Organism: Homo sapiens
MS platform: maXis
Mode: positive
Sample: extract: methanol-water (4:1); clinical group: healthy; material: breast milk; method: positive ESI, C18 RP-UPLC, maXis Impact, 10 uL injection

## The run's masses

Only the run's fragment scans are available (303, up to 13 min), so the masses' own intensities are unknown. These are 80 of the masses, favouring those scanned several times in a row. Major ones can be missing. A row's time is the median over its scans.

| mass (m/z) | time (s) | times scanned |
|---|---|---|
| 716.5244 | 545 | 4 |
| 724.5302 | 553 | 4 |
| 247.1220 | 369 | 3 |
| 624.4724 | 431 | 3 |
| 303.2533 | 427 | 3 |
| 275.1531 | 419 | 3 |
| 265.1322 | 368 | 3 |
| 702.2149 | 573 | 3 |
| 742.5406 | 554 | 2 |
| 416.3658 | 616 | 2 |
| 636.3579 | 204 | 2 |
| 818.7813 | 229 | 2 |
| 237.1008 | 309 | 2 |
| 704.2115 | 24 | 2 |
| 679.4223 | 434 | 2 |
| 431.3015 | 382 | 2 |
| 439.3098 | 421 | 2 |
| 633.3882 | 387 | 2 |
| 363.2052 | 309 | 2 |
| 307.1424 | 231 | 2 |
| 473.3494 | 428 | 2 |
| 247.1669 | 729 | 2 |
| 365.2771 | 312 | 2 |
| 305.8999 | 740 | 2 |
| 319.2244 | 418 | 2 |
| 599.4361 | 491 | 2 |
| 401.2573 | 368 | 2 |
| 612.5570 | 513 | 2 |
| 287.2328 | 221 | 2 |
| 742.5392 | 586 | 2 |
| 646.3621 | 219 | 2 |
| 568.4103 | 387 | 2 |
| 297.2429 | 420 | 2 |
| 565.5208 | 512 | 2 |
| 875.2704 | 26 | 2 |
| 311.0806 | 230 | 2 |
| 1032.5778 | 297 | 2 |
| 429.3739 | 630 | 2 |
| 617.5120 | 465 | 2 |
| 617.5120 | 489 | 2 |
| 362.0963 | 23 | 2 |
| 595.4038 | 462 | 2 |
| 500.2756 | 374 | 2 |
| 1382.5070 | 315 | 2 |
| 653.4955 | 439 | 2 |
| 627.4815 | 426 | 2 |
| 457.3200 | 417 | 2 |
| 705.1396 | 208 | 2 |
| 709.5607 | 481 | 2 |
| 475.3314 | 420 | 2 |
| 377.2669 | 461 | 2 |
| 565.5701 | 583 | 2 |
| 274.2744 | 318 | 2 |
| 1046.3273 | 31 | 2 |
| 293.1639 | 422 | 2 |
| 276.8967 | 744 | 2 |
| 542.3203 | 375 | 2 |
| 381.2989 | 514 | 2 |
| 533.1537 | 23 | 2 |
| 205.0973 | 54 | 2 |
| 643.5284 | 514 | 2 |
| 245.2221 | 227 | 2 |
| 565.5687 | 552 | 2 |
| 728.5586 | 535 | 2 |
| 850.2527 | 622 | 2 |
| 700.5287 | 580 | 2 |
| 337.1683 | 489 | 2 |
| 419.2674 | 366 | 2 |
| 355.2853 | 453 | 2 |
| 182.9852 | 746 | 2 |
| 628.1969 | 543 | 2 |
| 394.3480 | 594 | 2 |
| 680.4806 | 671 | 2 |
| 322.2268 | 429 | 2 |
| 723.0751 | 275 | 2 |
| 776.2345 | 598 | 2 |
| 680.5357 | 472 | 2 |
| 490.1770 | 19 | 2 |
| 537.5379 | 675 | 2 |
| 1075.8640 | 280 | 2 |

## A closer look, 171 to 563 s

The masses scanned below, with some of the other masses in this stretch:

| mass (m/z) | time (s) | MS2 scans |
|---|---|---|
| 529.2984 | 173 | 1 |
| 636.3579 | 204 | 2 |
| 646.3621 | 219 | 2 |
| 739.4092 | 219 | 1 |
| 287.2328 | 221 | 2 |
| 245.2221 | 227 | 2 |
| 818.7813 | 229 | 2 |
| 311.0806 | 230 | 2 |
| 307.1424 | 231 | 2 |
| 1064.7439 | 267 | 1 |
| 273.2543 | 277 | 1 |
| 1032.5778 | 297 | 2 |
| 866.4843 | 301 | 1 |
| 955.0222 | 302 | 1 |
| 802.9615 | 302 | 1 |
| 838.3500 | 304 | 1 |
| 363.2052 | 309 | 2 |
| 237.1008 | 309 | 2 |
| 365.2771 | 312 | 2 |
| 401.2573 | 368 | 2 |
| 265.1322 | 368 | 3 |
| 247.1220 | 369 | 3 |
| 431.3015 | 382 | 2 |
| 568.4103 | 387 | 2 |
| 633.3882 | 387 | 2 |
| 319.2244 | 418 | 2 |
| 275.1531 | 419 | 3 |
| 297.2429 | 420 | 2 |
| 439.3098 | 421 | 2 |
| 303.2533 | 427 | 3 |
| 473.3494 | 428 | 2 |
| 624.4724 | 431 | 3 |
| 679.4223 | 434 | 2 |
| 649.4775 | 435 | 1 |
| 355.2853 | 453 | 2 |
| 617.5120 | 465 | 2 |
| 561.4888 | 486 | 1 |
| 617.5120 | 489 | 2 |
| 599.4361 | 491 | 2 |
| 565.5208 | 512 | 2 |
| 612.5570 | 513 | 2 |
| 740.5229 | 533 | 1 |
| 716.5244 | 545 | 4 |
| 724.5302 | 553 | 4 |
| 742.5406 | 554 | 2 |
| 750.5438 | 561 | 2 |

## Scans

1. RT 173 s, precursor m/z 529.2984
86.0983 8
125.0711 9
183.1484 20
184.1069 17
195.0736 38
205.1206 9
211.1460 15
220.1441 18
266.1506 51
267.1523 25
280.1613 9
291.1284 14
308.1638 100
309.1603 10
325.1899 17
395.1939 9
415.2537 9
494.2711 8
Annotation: Ion C23H41N6O8+, likely [M+H]+ of C23H40N6O8; structure open. Class: Carboxylic acids and derivatives.
Peak formulas, by exact mass:
  415.2537 C19H35N4O6+ loss of C4H6N2O2
  325.1899 C20H25N2O2+
  308.1638 C20H22NO2+
  291.1284 C10H19N4O6+
  280.1613 C9H22N5O5+
  266.1506 C13H20N3O3+
  220.1441 C12H18N3O+
  184.1069 C6H12N6O+•
  183.1484 C10H19N2O+
  125.0711 C6H9N2O+

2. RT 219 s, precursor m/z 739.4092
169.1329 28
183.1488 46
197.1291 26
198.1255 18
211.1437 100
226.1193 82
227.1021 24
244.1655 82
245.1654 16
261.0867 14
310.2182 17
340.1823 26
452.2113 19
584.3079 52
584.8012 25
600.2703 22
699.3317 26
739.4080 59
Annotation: Formula only (level 4): C41H51FN8O4, [M+H]+.
Peak formulas, by exact mass:
  739.4080 C41H52FN8O4+ precursor
  600.2703 C32H35FN7O4+ loss of C9H17N
  244.1655 C11H22N3O3+
  211.1437 C11H19N2O2+
  198.1255 C6H17FN3O3+
  183.1488 C10H19N2O+

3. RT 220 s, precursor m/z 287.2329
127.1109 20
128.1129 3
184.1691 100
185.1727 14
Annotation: Candidate ion formulas, none certain: C15H31N2O3+ 0.55. The first would be C15H30N2O3 as [M+H]+. If C15H31N2O3+: assigned product ions: 184.1691 C11H22NO+, 127.1109 C8H15O+.

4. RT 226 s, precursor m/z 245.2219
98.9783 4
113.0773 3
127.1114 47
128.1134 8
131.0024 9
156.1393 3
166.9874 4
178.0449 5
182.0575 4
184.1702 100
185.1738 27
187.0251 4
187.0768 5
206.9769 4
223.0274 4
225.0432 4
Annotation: Candidate ion formulas, none certain: C13H29N2O2+ 0.17.

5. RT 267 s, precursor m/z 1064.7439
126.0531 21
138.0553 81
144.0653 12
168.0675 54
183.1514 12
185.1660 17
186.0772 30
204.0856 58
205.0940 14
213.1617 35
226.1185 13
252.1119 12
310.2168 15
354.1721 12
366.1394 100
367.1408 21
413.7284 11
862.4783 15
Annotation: By mass alone: 144.0653 C6H10NO3+, 138.0553 C7H8NO2+.

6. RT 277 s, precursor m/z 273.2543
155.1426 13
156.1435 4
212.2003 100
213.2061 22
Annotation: Candidate ion formulas, none certain: C15H33N2O2+ 0.14.

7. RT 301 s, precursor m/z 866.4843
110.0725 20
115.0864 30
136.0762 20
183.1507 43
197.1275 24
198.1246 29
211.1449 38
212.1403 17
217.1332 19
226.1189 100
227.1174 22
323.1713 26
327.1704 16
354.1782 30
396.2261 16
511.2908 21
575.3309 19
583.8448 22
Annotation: By mass alone: 136.0762 C8H10NO+, 115.0864 C5H11N2O+. Commonly read as 136.0762 (tyrosine immonium), though other structures fit.

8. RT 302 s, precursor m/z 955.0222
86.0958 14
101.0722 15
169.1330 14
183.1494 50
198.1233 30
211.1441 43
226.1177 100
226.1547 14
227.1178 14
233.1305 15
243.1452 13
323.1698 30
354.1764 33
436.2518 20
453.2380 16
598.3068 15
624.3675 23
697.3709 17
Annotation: By mass alone: 86.0958 C5H12N+.

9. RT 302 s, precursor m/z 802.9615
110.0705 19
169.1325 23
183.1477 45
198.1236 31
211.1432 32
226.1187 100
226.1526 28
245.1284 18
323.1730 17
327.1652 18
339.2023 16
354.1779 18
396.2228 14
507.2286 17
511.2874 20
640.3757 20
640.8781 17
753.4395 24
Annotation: By mass alone: 110.0705 C5H8N3+. Commonly read as 110.0705 (histidine immonium), though other structures fit.

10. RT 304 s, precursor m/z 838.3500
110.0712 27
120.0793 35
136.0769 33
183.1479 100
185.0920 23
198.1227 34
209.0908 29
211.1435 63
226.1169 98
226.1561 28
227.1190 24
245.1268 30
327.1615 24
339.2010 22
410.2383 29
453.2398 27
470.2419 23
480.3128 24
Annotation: By mass alone: 110.0712 C5H8N3+. Commonly read as 110.0712 (histidine immonium), though other structures fit.

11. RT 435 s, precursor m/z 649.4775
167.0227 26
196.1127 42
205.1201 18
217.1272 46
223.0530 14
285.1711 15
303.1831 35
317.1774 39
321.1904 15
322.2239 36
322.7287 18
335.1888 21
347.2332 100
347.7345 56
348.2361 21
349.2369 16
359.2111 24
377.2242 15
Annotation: Not annotated.

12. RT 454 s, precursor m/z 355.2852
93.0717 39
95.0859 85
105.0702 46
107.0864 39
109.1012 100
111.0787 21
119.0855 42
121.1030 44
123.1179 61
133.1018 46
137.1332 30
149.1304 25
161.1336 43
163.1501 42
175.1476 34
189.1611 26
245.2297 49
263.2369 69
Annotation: Ion C21H39O4+, likely [M+H]+ of C21H38O4; structure open. Class: Fatty Acyls.
Peak formulas, by exact mass:
  263.2369 C18H31O+ loss of C3H8O3
  175.1476 C13H19+
  137.1332 C10H17+
  133.1018 C10H13+
  119.0855 C9H11+
  109.1012 C8H13+
  107.0864 C8H11+
  105.0702 C8H9+
  95.0859 C7H11+

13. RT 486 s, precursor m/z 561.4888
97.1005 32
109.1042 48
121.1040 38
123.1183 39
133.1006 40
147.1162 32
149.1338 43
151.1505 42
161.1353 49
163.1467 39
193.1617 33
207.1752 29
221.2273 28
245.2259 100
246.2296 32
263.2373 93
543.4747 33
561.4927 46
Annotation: Composition C36H65O4+; not identified further. Class: Fatty Acyls.
Peak formulas, by exact mass:
  561.4927 C36H65O4+ precursor
  543.4747 C36H63O3+ loss of H2O
  263.2373 C18H31O+
  245.2259 C18H29+
  221.2273 C16H29+
  207.1752 C14H23O+
  147.1162 C11H15+
  133.1006 C10H13+
  97.1005 C7H13+

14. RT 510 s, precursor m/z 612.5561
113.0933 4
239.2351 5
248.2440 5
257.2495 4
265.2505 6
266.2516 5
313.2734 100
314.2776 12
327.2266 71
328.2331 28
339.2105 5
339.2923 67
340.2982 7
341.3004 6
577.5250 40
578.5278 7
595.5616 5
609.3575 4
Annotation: Ion C37H74NO5+, likely [M+NH4]+ of C37H70O5; structure open.

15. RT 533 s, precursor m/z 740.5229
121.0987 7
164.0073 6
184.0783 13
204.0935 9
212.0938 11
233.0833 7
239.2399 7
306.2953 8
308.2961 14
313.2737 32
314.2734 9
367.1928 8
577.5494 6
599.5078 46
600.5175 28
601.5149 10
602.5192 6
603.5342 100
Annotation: Composition C41H75NO8P+; not identified further. Class: Glycerophospholipids.
Peak formulas, by exact mass:
  603.5342 C39H71O4+ loss of C2H4NO4P
  313.2737 C19H37O3+
  308.2961 C20H38NO+

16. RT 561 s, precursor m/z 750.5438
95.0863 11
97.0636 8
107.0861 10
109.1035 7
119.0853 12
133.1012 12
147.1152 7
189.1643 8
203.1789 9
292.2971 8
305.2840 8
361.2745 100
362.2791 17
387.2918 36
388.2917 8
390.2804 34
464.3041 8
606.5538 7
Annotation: Ion C43H77NO7P+, likely [M+H]+ of C43H76NO7P; structure open. Class: Glycerophospholipids.
Peak formulas, by exact mass:
  390.2804 C27H36NO+
  387.2918 C28H37N+•
  361.2745 C23H37O3+
  305.2840 C21H37O+
  203.1789 C15H23+
  189.1643 C14H21+
  133.1012 C10H13+
  119.0853 C9H11+
  107.0861 C8H11+
  95.0863 C7H11+

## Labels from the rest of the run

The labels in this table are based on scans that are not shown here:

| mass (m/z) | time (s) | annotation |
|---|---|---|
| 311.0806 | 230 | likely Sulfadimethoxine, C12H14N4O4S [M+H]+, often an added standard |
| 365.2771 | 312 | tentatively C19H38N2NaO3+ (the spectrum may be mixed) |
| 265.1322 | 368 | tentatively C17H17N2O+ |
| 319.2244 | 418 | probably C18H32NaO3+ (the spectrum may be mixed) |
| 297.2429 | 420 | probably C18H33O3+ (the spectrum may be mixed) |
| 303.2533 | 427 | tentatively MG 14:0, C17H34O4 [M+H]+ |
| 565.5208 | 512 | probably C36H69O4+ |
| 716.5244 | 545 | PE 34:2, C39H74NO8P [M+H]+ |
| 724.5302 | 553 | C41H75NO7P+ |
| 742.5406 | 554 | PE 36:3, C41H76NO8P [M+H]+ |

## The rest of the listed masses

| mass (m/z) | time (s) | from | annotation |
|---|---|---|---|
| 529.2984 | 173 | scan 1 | probably C23H40N6O8 [M+H]+ |
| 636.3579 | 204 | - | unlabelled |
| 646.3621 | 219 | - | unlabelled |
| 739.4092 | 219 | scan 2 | probably C41H51FN8O4 [M+H]+ |
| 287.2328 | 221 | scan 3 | unlabelled |
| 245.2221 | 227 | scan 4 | unlabelled |
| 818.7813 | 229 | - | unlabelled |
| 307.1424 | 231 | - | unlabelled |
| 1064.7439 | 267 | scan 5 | unlabelled |
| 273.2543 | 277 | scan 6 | unlabelled |
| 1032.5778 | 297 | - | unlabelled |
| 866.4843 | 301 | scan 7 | unlabelled |
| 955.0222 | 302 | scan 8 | unlabelled |
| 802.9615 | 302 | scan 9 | unlabelled |
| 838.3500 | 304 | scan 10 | unlabelled |
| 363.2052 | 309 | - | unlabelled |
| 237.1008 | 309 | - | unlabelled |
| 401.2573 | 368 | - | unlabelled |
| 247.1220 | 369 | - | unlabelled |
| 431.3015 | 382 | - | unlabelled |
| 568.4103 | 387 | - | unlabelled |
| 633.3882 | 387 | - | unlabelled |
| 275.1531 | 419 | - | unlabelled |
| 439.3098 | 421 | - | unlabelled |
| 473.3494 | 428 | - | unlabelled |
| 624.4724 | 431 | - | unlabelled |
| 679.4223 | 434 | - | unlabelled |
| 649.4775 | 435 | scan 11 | unlabelled |
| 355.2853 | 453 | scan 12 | probably C21H38O4 [M+H]+ |
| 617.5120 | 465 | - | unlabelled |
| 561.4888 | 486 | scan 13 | C36H65O4+ |
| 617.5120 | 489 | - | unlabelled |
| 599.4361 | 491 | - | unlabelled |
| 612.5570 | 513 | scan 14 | probably C37H70O5 [M+NH4]+ |
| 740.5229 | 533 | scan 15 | C41H75NO8P+ |
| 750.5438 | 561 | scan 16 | probably C43H76NO7P [M+H]+ |